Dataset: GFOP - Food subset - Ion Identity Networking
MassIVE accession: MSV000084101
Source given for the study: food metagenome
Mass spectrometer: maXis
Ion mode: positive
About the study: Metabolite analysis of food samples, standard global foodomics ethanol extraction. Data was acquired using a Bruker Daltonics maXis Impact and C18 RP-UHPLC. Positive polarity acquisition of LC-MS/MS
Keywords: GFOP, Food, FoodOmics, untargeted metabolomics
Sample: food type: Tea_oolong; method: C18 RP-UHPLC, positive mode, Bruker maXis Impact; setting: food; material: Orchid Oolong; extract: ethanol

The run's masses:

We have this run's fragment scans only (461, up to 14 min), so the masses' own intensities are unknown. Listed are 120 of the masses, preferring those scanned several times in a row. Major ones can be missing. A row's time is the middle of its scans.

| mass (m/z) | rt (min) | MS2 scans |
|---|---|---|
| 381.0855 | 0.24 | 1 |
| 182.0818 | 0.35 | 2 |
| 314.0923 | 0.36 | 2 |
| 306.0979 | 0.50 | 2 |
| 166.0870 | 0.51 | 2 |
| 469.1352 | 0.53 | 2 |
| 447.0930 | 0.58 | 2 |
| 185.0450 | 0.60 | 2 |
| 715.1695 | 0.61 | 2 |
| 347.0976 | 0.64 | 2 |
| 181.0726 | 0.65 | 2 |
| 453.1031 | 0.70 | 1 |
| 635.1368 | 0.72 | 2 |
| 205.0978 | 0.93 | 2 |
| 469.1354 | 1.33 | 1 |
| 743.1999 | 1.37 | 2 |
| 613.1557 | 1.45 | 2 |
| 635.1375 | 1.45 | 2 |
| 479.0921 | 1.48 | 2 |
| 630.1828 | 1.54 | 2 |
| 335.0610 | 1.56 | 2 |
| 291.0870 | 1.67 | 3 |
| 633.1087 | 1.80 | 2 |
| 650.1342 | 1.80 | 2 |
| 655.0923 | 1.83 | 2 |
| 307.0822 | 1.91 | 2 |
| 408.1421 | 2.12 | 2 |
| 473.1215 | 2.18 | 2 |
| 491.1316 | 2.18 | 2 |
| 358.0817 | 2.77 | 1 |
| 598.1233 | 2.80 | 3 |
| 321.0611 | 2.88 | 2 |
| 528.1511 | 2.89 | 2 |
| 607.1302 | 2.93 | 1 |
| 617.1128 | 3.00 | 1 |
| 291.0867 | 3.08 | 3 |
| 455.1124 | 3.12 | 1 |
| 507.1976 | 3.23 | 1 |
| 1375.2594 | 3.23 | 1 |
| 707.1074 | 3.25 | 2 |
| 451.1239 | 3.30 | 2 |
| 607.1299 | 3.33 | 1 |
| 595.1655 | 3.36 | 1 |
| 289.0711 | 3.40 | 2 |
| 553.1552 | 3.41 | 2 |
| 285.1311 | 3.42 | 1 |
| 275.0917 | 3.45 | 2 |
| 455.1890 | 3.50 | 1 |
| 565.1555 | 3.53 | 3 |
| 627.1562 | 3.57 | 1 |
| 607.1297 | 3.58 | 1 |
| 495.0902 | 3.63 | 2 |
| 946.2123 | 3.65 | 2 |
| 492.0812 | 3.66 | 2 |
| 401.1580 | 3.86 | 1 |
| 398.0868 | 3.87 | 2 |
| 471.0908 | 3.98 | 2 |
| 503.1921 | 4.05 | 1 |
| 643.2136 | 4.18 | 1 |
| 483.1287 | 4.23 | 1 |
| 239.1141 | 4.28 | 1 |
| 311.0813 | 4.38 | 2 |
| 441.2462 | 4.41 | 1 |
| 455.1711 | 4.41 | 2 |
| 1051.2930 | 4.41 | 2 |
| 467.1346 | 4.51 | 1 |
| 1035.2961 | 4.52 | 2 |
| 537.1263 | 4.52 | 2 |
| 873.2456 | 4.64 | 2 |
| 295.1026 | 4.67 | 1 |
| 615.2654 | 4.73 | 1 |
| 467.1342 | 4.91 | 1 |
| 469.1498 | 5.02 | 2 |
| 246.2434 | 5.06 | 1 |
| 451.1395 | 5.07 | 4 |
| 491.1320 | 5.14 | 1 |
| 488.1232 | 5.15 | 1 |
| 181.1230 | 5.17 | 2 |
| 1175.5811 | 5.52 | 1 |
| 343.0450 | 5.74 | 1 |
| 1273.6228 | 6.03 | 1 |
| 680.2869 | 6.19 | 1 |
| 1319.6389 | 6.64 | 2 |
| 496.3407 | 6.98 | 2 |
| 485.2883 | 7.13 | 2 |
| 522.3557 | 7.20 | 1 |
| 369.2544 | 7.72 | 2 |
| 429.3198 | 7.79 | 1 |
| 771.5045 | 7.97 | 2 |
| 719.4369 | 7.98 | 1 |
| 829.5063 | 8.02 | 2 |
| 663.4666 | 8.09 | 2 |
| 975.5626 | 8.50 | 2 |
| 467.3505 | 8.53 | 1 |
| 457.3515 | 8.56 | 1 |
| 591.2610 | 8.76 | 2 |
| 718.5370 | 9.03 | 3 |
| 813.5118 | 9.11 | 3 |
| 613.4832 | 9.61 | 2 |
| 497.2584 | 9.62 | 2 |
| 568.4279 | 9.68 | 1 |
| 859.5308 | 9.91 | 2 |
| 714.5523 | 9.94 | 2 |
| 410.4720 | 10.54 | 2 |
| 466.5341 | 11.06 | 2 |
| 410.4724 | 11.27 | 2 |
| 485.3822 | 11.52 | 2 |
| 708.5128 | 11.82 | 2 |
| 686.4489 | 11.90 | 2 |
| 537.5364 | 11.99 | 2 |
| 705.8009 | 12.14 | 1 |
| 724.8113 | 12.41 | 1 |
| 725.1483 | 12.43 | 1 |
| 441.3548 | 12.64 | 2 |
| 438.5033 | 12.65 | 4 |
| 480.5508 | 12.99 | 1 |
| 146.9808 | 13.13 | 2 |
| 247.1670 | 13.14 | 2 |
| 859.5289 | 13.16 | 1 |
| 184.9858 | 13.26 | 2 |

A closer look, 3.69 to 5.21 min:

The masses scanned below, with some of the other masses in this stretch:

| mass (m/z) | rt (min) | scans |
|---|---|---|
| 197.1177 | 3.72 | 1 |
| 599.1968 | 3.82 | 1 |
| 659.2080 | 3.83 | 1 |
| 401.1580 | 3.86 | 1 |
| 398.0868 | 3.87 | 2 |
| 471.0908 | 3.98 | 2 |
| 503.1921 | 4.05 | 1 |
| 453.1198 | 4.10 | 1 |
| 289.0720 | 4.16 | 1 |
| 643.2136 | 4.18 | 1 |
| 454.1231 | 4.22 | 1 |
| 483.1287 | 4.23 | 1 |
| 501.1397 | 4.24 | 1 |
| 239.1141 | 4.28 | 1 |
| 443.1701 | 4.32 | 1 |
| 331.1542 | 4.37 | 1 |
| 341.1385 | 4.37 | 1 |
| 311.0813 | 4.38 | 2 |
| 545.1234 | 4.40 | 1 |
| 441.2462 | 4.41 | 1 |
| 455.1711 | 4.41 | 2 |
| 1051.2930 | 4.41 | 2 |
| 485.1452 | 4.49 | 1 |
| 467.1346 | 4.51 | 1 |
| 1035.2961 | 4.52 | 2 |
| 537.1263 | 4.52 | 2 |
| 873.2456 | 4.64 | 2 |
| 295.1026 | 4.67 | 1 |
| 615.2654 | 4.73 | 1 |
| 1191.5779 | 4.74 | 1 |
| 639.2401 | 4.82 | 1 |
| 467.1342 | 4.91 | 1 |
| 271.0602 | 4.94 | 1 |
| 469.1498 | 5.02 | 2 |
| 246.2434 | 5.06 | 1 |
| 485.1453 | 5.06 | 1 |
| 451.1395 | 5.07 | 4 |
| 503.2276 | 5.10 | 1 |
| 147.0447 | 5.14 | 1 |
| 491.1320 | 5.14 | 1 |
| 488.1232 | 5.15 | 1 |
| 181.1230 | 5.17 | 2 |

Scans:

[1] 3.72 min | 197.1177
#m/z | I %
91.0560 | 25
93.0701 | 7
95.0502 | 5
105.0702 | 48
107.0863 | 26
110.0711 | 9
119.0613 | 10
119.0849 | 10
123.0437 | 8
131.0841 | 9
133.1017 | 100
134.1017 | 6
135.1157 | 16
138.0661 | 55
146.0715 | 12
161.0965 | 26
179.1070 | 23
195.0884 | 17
[M+H]+ of C11H16O3; best candidate, uncertain: Loliolide, CC1(C)CC(O)CC2(C)OC(=O)C=C12. A better scan would help confirm this. (p = 0.61).
Ranked candidates for C11H16O3 [M+H]+: Loliolide, CC1(C)CC(O)CC2(C)OC(=O)C=C12: 0.61; CC1(C)CC2=CC(=O)OC2C(C)(O)C1: 0.05; none of these: 0.34
Annotated peaks: 93.0701 C7H9+; 95.0502 C6H7O+; 105.0702 C8H9+ loss of C3H8O3; 107.0863 C8H11+ loss of C3H6O3; 123.0437 C7H7O2+ loss of C4H10O; 133.1017 C10H13+ loss of CH2O2 + H2O; 161.0965 C11H13O+ loss of 2 H2O; 179.1070 C11H15O2+ loss of H2O

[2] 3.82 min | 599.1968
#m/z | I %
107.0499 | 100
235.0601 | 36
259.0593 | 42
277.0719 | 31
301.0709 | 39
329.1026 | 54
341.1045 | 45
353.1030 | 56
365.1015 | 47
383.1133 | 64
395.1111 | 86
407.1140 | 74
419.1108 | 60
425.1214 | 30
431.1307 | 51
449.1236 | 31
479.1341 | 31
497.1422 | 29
[M+H]+ of C27H34O15, probably Phloretin + C-Hex, C-Hex, O=C(CCc1ccc(O)cc1)c1c(O)c(C2OC(CO)C(O)C(O)C2O)c(O)c(C2OC(CO)C(O)C(O)C2O)c1O.

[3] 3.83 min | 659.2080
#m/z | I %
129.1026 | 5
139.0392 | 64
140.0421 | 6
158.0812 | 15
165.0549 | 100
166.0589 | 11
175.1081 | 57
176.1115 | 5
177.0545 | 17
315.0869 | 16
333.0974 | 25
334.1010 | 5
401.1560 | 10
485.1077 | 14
Best ion formula, uncertain: C31H35N2O14+. (p = 0.74).
Annotated peaks: 129.1026 C6H13N2O+; 139.0392 C7H7O3+; 158.0812 C7H12NO3+; 165.0549 C9H9O3+; 175.1081 C7H15N2O3+; 177.0545 C10H9O3+; 315.0869 C17H15O6+; 333.0974 C17H17O7+

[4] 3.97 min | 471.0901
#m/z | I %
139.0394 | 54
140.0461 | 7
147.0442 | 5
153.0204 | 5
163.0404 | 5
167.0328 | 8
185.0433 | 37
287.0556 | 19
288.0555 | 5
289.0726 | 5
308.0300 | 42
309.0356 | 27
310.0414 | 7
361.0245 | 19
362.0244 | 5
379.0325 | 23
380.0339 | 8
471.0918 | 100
[M+Na]+ of C21H20O11; probably Kaempferol-3-O-glucoside, O=c1c(OC2OC(CO)C(O)C(O)C2O)c(-c2ccc(O)cc2)oc2cc(O)cc(O)c12 or a near isomer. (p = 0.73).
Ranked candidates for C21H20O11 [M+Na]+: Kaempferol-3-O-glucoside, O=c1c(OC2OC(CO)C(O)C(O)C2O)c(-c2ccc(O)cc2)oc2cc(O)cc(O)c12: 0.38; O=c1cc2oc(-c3ccc(O)c(O)c3)c(OC3OC(CO)C(O)C(O)C3O)cc-2c(O)c1: 0.09; O=c1c(OCC2OC(O)C(O)C(O)C2O)c(-c2ccc(O)cc2)oc2cc(O)cc(O)c12: 0.05; none of these: 0.48
Annotated peaks: 139.0394 C7H7O3+; 147.0442 C9H7O2+; 163.0404 C9H7O3+; 167.0328 C6H8NaO4+; 185.0433 C6H10NaO5+; 287.0556 C15H11O6+; 289.0726 C15H13O6+; 308.0300 C15H9NaO6+•; 379.0325 C16H11O11+ loss of C5H9Na; 471.0918 C21H20NaO11+ (precursor)

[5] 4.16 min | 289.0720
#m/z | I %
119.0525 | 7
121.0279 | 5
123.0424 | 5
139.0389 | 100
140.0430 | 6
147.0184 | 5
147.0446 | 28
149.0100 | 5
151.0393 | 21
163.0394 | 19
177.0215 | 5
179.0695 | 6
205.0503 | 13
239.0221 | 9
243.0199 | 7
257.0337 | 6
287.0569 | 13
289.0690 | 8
Likely formula C15H12O6 ([M+H]+, ion C15H13O6+). (p = 0.96).
Ranked candidates: Epigallocatechin, Oc1cc(O)c2c(c1)OC(c1cc(O)c(O)c(O)c1)C(O)C2 as [M+H-H2O]+: 0.13; 4-(5,7-dihydroxy-2H-chromen-3-yl)benzene-1,2,3-triol, Oc1cc(O)c2c(c1)OCC(c1ccc(O)c(O)c1O)=C2 as [M+H]+: 0.08; 2-(3,4-dihydroxyphenyl)-2H-chromene-3,5,7-triol, OC1=Cc2c(O)cc(O)cc2OC1c1ccc(O)c(O)c1 as [M+H]+: 0.08; Oc1cc(O)c2c(c1)OC(c1cc(O)c(O)c(O)c1)=CC2 as [M+H]+ (in silico): 0.04; none of these: 0.67
Annotated peaks: 121.0279 C7H5O2+; 139.0389 C7H7O3+; 147.0446 C9H7O2+; 151.0393 C8H7O3+; 163.0394 C9H7O3+; 205.0503 C11H9O4+ loss of C4H4O2; 289.0690 C15H13O6+ (precursor)

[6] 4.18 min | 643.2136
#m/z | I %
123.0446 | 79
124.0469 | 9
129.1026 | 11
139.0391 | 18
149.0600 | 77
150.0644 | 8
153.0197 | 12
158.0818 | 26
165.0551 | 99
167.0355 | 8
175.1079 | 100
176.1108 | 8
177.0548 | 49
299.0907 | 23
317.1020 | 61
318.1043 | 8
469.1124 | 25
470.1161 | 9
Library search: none. No formula scored well. Fragments with one fitting formula: 158.0818 C7H12NO3+, 129.1026 C6H13N2O+, 123.0446 C7H7O2+.

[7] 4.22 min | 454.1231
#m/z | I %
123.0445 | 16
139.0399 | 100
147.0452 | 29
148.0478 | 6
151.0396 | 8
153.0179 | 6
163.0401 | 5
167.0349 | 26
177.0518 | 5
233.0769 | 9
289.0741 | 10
Best ion formula, uncertain: C24H21O9+. The selected precursor is its M+1 isotope peak. (p = 0.51)

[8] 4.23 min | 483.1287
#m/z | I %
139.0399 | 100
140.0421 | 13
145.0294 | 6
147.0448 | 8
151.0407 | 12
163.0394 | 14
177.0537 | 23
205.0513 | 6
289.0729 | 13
Tentatively Epigallocatechin-3-O-ferulate, COc1cc(C=CC(=O)OC2Cc3c(O)cc(O)cc3OC2c2cc(O)c(O)c(O)c2)ccc1O or a related isomer (C25H22O10, [M+H]+). (p = 0.52).
Ranked candidates for C25H22O10 [M+H]+: Epigallocatechin-3-O-ferulate, COc1cc(C=CC(=O)OC2Cc3c(O)cc(O)cc3OC2c2cc(O)c(O)c(O)c2)ccc1O: 0.36; none of these: 0.64
Annotated peaks: 139.0399 C7H7O3+; 145.0294 C9H5O2+; 147.0448 C9H7O2+; 163.0394 C9H7O3+; 289.0729 C15H13O6+

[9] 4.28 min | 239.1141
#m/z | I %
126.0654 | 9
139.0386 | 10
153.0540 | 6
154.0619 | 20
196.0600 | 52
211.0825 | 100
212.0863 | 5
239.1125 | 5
[M+H]+ of C10H14N4O3; best candidate, uncertain: 8-Ethoxycaffeine, CCOc1nc2c(c(=O)n(C)c(=O)n2C)n1C. (p = 0.69).
Ranked candidates for C10H14N4O3 [M+H]+: 8-Ethoxycaffeine, CCOc1nc2c(c(=O)n(C)c(=O)n2C)n1C: 0.69; none of these: 0.31
Annotated peaks: 139.0386 C7H7O3+; 154.0619 C6H8N3O2+ loss of C4H7NO; 196.0600 C7H8N4O3+•; 211.0825 C8H11N4O3+ loss of C2H4; 239.1125 C10H15N4O3+ (precursor)

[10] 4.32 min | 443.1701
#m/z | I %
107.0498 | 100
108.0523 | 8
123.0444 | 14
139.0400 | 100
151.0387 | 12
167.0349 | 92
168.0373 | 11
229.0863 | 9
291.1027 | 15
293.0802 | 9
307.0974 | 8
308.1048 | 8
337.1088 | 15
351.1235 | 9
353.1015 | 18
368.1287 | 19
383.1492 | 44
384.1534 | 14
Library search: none. No formula scored well. Precursor loses C2H4O2 to 383.1492. Fragments with one fitting formula: 139.0400 C7H7O3+, 123.0444 C7H7O2+, 107.0498 C7H7O+.

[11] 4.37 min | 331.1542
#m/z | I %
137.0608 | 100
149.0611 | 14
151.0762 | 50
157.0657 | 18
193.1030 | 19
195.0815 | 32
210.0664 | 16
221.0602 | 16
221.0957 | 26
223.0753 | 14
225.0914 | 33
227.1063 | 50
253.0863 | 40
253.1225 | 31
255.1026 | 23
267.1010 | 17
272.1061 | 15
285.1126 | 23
Likely formula C19H22O5 ([M+H]+, ion C19H23O5+). (p = 0.98).
Annotated peaks: 137.0608 C8H9O2+; 149.0611 C9H9O2+; 151.0762 C9H11O2+; 157.0657 C11H9O+; 195.0815 C14H11O+; 225.0914 C15H13O2+; 253.0863 C16H13O3+; 253.1225 C17H17O2+ loss of C2H6O3; 255.1026 C16H15O3+ loss of C3H8O2; 272.1061 C16H16O4+•; 285.1126 C17H17O4+ loss of C2H6O

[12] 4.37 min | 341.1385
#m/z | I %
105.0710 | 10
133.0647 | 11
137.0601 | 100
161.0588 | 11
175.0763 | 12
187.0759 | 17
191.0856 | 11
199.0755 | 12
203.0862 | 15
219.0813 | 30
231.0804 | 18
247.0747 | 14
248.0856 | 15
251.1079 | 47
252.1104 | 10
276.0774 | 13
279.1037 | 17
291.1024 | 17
Composition C20H21O5+; not identified further. (p = 1.00).
Annotated peaks: 105.0710 C8H9+; 133.0647 C9H9O+; 137.0601 C8H9O2+; 175.0763 C11H11O2+; 187.0759 C12H11O2+; 191.0856 C15H11+; 199.0755 C13H11O2+; 203.0862 C16H11+; 219.0813 C16H11O+; 231.0804 C17H11O+; 251.1079 C17H15O2+ loss of C3H6O3; 279.1037 C18H15O3+ loss of C2H6O2; 291.1024 C19H15O3+

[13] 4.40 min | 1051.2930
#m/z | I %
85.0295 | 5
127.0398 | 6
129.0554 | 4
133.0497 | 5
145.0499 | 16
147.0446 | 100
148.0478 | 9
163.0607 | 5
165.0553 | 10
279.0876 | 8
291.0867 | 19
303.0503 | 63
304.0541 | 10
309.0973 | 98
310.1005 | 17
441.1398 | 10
Likely formula C47H54O27 ([M+H]+, ion C47H55O27+). (p = 0.97).
Ranked candidates for C47H54O27 [M+H]+: Camelliquercetiside A, CC1OC(OCC2OC(Oc3c(-c4ccc(O)c(O)c4)oc4cc(O)cc(O)c4c3=O)C(OC(=O)C=Cc3ccc(O)cc3)C(OC3OCC(O)C(O)C3O)C2O)C(O)C(OC2OC(CO)C(O)C(O)C2O)C1O: 0.11; none of these: 0.89
Annotated peaks: 85.0295 C4H5O2+; 127.0398 C6H7O3+; 129.0554 C6H9O3+; 133.0497 C5H9O4+; 145.0499 C6H9O4+; 147.0446 C9H7O2+; 163.0607 C6H11O5+; 165.0553 C9H9O3+; 279.0876 C14H15O6+; 291.0867 C15H15O6+; 303.0503 C15H11O7+; 309.0973 C15H17O7+; 441.1398 C20H25O11+

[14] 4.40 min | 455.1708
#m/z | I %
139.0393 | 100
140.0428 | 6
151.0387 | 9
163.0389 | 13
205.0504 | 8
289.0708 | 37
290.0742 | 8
Best ion formula, uncertain: C25H27O8+. (p = 0.76).
Annotated peaks: 139.0393 C7H7O3+; 151.0387 C8H7O3+; 163.0389 C9H7O3+; 205.0504 C11H9O4+; 289.0708 C15H13O6+

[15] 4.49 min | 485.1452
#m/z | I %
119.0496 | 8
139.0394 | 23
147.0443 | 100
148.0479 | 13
Composition C25H25O10+; not identified further. (p = 0.98).
Ranked candidates for C25H24O10 [M+H]+: 4,5-di-O-p-coumaroylquinic acid, O=C(C=Cc1ccc(O)cc1)OC1CC(O)(C(=O)O)CC(O)C1OC(=O)C=Cc1ccc(O)cc1: 0.10; none of these: 0.90
Annotated peaks: 119.0496 C8H7O+; 139.0394 C7H7O3+; 147.0443 C9H7O2+

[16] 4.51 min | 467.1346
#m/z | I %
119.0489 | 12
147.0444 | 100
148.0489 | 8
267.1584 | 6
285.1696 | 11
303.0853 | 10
Best ion formula, uncertain: C25H23O9+. (p = 0.87).
Annotated peaks: 119.0489 C8H7O+; 147.0444 C9H7O2+

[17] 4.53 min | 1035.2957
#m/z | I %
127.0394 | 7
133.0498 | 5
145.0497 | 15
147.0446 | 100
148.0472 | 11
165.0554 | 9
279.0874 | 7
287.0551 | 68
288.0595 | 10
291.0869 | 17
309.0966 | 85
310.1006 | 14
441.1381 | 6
Tentatively CC1OC(OCC2OC(Oc3c(-c4ccc(O)cc4)oc4cc(O)cc(O)c4c3=O)C(OC(=O)C=Cc3ccc(O)cc3)C(OC3OCC(O)C(O)C3O)C2O)C(O)C(OC2OC(CO)C(O)C(O)C2O)C1O or a related isomer (C47H54O26, [M+H]+). (p = 0.53).
Ranked candidates for C47H54O26 [M+H]+: CC1OC(OCC2OC(Oc3c(-c4ccc(O)cc4)oc4cc(O)cc(O)c4c3=O)C(OC(=O)C=Cc3ccc(O)cc3)C(OC3OCC(O)C(O)C3O)C2O)C(O)C(OC2OC(CO)C(O)C(O)C2O)C1O: 0.40; CC1OC(OCC2OC(Oc3c(-c4ccc(O)cc4)oc4cc(O)cc(O)c4c3=O)C(OC(=O)C=Cc3ccc(O)cc3)C(OC3OC(CO)C(O)C(O)C3O)C2O)C(O)C(OC2OCC(O)C(O)C2O)C1O (in silico): 0.04; none of these: 0.56
Annotated peaks: 127.0394 C6H7O3+; 133.0498 C5H9O4+; 145.0497 C6H9O4+; 147.0446 C9H7O2+; 165.0554 C9H9O3+; 279.0874 C14H15O6+; 287.0551 C15H11O6+; 291.0869 C15H15O6+; 309.0966 C15H17O7+

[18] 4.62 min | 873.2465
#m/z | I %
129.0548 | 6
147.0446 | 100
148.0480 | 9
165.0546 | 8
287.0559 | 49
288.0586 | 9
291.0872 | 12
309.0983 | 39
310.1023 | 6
[M+H]+, C41H44O21, CC1OC(OCC2OC(Oc3c(-c4ccc(O)cc4)oc4cc(O)cc(O)c4c3=O)C(OC(=O)C=Cc3ccc(O)cc3)C(OC3OCC(O)C(O)C3O)C2O)C(O)C(O)C1O, camellikaempferoside A [level 2] No standard was run, so an isomer is possible.
Annotated peaks: 129.0548 C6H9O3+; 147.0446 C9H7O2+; 165.0546 C9H9O3+; 287.0559 C15H11O6+; 291.0872 C15H15O6+; 309.0983 C15H17O7+

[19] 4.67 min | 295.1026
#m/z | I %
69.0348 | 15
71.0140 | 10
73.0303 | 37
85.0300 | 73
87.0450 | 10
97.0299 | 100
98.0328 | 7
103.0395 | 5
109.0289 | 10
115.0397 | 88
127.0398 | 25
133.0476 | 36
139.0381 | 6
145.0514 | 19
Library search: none. No formula scored well. Precursor loses C6H12O6 to 115.0397. Fragments with one fitting formula: 145.0514 C7H5N4+, 127.0398 C6H7O3+, 115.0397 C5H7O3+, 103.0395 C4H7O3+, 87.0450 C4H7O2+.

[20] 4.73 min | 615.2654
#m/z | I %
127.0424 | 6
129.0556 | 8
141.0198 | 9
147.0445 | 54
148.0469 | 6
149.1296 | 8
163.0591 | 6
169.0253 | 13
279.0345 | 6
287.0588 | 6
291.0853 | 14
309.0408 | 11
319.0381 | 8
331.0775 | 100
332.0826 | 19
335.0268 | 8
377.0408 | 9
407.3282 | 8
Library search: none. No formula scored well. Fragments with one fitting formula: 169.0253 C6H5N2O4+, 129.0556 C6H9O3+.

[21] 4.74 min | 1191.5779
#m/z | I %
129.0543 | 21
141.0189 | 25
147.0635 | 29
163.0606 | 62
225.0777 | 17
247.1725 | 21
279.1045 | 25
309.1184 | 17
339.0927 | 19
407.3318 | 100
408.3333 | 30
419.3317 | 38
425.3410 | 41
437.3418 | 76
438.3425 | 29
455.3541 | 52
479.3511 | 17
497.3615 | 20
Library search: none. No formula scored well. Fragments with one fitting formula: 141.0189 C6H5O4+.

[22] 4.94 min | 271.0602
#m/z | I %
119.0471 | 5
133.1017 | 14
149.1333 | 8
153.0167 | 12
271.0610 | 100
Best ion formula, uncertain: C15H11O5+.

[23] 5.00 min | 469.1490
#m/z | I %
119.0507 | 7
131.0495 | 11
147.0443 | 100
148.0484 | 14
Best ion formula, uncertain: C25H25O9+. (p = 0.84).
Annotated peaks: 131.0495 C9H7O+; 147.0443 C9H7O2+

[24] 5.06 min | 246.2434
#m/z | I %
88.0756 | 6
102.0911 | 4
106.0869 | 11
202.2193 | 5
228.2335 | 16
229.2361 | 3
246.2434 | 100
Composition C14H32NO2+; not identified further. (p = 1.00).
Annotated peaks: 228.2335 C14H30NO+ loss of H2O; 246.2434 C14H32NO2+ (precursor)

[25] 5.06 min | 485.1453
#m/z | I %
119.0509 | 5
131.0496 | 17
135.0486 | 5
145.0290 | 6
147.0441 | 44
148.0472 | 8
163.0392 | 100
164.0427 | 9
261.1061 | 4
Tentatively O=C(C=Cc1ccccc1)OC1CC(O)(C(=O)O)CC(OC(=O)C=Cc2ccc(O)c(O)c2)C1O or a related isomer (C25H24O10, [M+H]+). (p = 0.52). Likely class: Organooxygen compounds.
Ranked candidates for C25H24O10 [M+H]+: O=C(C=Cc1ccccc1)OC1CC(O)(C(=O)O)CC(OC(=O)C=Cc2ccc(O)c(O)c2)C1O: 0.36; O=C(C=Cc1ccc(O)c(O)c1)OC1CC(O)(C(=O)O)CC(O)C1OC(=O)C=Cc1ccccc1 (in silico): 0.06; O=C(C=Cc1ccccc1)OC1CC(O)(C(=O)O)CC(O)C1OC(=O)C=Cc1ccc(O)c(O)c1 (in silico): 0.06; none of these: 0.52
Annotated peaks: 131.0496 C9H7O+; 145.0290 C9H5O2+; 147.0441 C9H7O2+; 163.0392 C9H7O3+

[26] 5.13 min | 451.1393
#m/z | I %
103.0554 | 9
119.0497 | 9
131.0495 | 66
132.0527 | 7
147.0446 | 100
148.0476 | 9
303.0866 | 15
Likely formula C25H22O8 ([M+H]+, ion C25H23O8+). (p = 0.74).
Annotated peaks: 103.0554 C8H7+; 119.0497 C8H7O+; 131.0495 C9H7O+; 147.0446 C9H7O2+; 303.0866 C16H15O6+

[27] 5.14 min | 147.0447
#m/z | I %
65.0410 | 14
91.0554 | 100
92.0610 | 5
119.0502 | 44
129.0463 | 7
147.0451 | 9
Best ion formula, uncertain: C9H7O2+. The call may need more than this one scan. (p = 0.63).
Annotated peaks: 91.0554 C7H7+ loss of C2O2; 119.0502 C8H7O+ loss of CO; 147.0451 C9H7O2+ (precursor)

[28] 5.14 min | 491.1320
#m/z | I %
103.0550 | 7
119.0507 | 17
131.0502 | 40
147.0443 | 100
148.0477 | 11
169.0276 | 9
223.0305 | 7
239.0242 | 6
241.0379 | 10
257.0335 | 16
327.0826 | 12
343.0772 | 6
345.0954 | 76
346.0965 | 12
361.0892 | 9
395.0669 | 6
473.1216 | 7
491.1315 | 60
Likely formula C25H24O9 ([M+Na]+, ion C25H24NaO9+). (p = 0.94).
Ranked candidates for C25H24O9 [M+Na]+: O=C(C=Cc1ccccc1)OC1CC(O)(C(=O)O)CC(OC(=O)C=Cc2ccc(O)cc2)C1O (in silico): 0.10; O=C(C=Cc1ccc(O)cc1)OC1CC(O)(C(=O)O)CC(O)C1OC(=O)C=Cc1ccccc1 (in silico): 0.04; none of these: 0.86
Annotated peaks: 103.0550 C8H7+; 131.0502 C9H7O+; 147.0443 C9H7O2+; 169.0276 C9H6NaO2+; 345.0954 C16H18NaO7+; 361.0892 C16H18NaO8+; 473.1216 C25H22NaO8+ loss of H2O; 491.1315 C25H24NaO9+ (precursor)

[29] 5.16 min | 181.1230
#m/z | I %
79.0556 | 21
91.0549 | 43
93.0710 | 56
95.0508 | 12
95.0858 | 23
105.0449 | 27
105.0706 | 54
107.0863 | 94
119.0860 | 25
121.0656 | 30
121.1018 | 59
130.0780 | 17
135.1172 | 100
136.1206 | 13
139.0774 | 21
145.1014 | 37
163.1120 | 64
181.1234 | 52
[M+H]+ of C11H16O2, probably Dihydroactinidiolide, CC1(C)CCCC2(C)OC(=O)C=C12. (p = 0.80).
Ranked candidates for C11H16O2 [M+H]+: Dihydroactinidiolide, CC1(C)CCCC2(C)OC(=O)C=C12: 0.80; none of these: 0.20
Annotated peaks: 91.0549 C7H7+ loss of C4H10O2; 93.0710 C7H9+ loss of C4H8O2; 95.0858 C7H11+ loss of C4H6O2; 105.0706 C8H9+ loss of C3H8O2; 107.0863 C8H11+ loss of C3H6O2; 119.0860 C9H11+ loss of C2H6O2; 121.0656 C8H9O+ loss of C3H8O; 121.1018 C9H13+ loss of C2H4O2; 130.0780 C10H10+•; 135.1172 C10H15+ loss of CH2O2; 145.1014 C11H13+ loss of 2 H2O; 163.1120 C11H15O+ loss of H2O; 181.1234 C11H17O2+ (precursor)

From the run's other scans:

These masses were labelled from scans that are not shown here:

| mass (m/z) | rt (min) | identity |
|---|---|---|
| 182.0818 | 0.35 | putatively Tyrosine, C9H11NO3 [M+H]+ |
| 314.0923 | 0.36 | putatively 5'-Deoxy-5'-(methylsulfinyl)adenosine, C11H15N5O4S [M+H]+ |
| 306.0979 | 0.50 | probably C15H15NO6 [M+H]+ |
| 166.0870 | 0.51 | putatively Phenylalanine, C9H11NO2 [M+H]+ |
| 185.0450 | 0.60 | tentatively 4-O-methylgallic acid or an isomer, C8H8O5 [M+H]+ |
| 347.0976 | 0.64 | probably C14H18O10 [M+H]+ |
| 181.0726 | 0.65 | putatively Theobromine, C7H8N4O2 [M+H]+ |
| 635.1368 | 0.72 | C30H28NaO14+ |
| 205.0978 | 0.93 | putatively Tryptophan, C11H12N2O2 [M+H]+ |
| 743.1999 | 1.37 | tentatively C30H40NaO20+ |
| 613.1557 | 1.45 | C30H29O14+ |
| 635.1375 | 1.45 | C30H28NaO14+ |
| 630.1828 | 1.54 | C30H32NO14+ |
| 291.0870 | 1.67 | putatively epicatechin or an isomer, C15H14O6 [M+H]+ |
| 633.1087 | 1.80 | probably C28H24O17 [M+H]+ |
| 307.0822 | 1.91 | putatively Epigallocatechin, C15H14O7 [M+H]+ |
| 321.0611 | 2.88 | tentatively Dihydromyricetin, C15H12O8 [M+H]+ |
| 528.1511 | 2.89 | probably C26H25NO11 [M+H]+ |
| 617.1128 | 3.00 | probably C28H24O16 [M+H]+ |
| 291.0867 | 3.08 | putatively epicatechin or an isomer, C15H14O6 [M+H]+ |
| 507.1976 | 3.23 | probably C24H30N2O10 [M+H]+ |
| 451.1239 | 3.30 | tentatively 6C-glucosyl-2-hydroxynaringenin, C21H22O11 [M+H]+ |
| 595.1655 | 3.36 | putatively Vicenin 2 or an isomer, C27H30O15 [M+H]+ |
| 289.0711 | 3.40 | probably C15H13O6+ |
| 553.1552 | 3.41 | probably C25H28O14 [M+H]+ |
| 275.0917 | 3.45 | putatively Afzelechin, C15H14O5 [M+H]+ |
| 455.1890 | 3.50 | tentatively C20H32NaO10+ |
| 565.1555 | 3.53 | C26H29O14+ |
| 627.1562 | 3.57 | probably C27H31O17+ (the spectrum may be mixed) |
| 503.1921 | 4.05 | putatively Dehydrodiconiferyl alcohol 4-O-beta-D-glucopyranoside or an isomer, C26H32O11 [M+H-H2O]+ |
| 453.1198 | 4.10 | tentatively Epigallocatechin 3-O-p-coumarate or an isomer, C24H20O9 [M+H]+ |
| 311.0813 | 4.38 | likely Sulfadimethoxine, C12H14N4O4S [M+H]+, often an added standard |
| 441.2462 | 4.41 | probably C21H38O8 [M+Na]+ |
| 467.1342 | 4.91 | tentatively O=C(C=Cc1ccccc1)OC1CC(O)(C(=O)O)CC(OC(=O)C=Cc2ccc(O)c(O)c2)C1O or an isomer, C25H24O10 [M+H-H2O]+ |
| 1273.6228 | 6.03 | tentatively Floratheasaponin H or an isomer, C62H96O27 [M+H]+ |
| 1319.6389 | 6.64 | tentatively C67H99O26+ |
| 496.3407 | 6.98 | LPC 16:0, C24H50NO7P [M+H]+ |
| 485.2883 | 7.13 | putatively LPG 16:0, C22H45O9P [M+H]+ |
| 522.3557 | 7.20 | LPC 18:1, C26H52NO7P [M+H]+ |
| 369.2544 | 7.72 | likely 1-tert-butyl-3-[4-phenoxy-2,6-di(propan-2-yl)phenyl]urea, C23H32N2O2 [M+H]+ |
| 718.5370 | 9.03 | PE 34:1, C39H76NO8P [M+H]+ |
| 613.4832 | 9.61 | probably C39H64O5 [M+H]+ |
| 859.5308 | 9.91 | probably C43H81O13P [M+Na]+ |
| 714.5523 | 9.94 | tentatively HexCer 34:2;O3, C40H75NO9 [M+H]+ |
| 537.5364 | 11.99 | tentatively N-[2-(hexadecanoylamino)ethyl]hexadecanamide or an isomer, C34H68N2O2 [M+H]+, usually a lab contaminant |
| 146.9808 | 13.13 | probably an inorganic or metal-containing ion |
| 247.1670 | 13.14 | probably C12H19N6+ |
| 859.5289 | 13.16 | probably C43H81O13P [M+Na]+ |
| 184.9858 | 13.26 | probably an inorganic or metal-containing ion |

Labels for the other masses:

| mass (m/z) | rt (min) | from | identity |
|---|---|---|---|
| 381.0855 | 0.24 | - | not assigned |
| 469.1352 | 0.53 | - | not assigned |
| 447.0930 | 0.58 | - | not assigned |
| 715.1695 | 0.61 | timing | probably [2M+Na]+ of the molecule that gives 347.0976 (C14H18O10) |
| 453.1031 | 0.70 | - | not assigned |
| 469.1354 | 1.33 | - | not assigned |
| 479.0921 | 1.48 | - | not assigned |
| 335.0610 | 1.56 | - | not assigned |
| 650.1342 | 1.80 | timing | probably [M+NH4]+ of the molecule that gives 633.1087 (C28H24O17) |
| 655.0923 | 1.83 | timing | probably [M+Na]+ of the molecule that gives 633.1087 (C28H24O17) |
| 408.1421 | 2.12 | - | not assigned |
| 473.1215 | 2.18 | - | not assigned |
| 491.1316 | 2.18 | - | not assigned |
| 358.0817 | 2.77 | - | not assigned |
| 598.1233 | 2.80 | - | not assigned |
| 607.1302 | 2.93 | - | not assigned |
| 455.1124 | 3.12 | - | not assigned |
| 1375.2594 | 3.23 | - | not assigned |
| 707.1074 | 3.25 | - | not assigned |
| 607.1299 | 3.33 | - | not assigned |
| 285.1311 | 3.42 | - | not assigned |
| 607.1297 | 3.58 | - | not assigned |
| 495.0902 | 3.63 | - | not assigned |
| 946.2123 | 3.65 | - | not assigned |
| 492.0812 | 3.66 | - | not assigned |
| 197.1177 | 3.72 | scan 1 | tentatively Loliolide, C11H16O3 [M+H]+ |
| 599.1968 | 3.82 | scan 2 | likely Phloretin + C-Hex, C-Hex, C27H34O15 [M+H]+ |
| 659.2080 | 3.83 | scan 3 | tentatively C31H35N2O14+ |
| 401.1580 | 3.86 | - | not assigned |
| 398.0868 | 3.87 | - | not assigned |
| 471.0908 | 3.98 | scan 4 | likely Kaempferol-3-O-glucoside or an isomer, C21H20O11 [M+Na]+ |
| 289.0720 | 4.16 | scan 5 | probably C15H12O6 [M+H]+ |
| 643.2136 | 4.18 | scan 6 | not assigned |
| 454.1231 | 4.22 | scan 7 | perhaps an isotope peak of C24H21O9+ |
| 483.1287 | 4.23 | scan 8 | tentatively Epigallocatechin-3-O-ferulate or an isomer, C25H22O10 [M+H]+ |
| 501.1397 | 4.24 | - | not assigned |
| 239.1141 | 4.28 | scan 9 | tentatively 8-Ethoxycaffeine, C10H14N4O3 [M+H]+ |
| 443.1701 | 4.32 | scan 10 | not assigned |
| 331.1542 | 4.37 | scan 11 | probably C19H22O5 [M+H]+ |
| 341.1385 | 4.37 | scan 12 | C20H21O5+ |
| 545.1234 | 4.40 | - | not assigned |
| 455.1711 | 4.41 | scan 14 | tentatively C25H27O8+ |
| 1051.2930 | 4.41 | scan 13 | probably C47H54O27 [M+H]+ |
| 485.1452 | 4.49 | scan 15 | C25H25O10+ |
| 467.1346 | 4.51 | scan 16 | tentatively C25H23O9+ |
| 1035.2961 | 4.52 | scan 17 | tentatively CC1OC(OCC2OC(Oc3c(-c4ccc(O)cc4)oc4cc(O)cc(O)c4c3=O)C(OC(=O)C=Cc3ccc(O)cc3)C(OC3OCC(O)C(O)C3O)C2O)C(O)C(OC2OC(CO)C(O)C(O)C2O)C1O or an isomer, C47H54O26 [M+H]+ |
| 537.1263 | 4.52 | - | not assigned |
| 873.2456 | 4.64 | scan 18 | putatively camellikaempferoside A or an isomer, C41H44O21 [M+H]+ |
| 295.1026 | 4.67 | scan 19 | not assigned |
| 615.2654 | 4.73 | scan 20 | not assigned |
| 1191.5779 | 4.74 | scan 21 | not assigned |
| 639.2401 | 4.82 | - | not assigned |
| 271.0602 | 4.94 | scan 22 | tentatively C15H11O5+ |
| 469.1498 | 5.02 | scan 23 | tentatively C25H25O9+ |
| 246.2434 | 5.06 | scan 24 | C14H32NO2+ |
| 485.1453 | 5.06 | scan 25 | tentatively O=C(C=Cc1ccccc1)OC1CC(O)(C(=O)O)CC(OC(=O)C=Cc2ccc(O)c(O)c2)C1O or an isomer, C25H24O10 [M+H]+ |
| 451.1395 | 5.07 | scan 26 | probably C25H22O8 [M+H]+ |
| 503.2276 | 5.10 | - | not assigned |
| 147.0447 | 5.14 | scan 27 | tentatively C9H7O2+ |
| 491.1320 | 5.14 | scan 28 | probably C25H24O9 [M+Na]+ |
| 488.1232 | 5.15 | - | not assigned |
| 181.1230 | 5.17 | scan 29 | likely Dihydroactinidiolide, C11H16O2 [M+H]+ |
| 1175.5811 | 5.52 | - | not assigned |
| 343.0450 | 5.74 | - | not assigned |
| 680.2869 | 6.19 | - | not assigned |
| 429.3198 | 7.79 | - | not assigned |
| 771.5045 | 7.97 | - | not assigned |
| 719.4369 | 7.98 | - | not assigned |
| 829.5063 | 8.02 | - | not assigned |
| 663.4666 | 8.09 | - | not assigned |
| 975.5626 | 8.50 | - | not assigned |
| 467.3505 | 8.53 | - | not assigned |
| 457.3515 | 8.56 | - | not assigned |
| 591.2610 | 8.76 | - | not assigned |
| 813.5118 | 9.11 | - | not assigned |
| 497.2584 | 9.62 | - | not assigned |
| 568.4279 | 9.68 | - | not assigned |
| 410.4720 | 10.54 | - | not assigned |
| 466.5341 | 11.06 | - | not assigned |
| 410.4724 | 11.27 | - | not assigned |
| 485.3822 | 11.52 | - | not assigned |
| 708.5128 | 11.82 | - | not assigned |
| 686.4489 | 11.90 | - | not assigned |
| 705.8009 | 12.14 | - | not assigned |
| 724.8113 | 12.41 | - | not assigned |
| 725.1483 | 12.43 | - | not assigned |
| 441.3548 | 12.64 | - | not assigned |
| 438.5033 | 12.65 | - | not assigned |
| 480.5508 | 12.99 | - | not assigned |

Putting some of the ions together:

- At 0.64 min, 2 masses probably come from one molecule, C14H18O10: 347.0976 [M+H]+ and 715.1695 [2M+Na]+.
- At 1.80 min, 3 masses probably come from one molecule, C28H24O17: 633.1087 [M+H]+, 655.0923 [M+Na]+ and 650.1342 [M+NH4]+.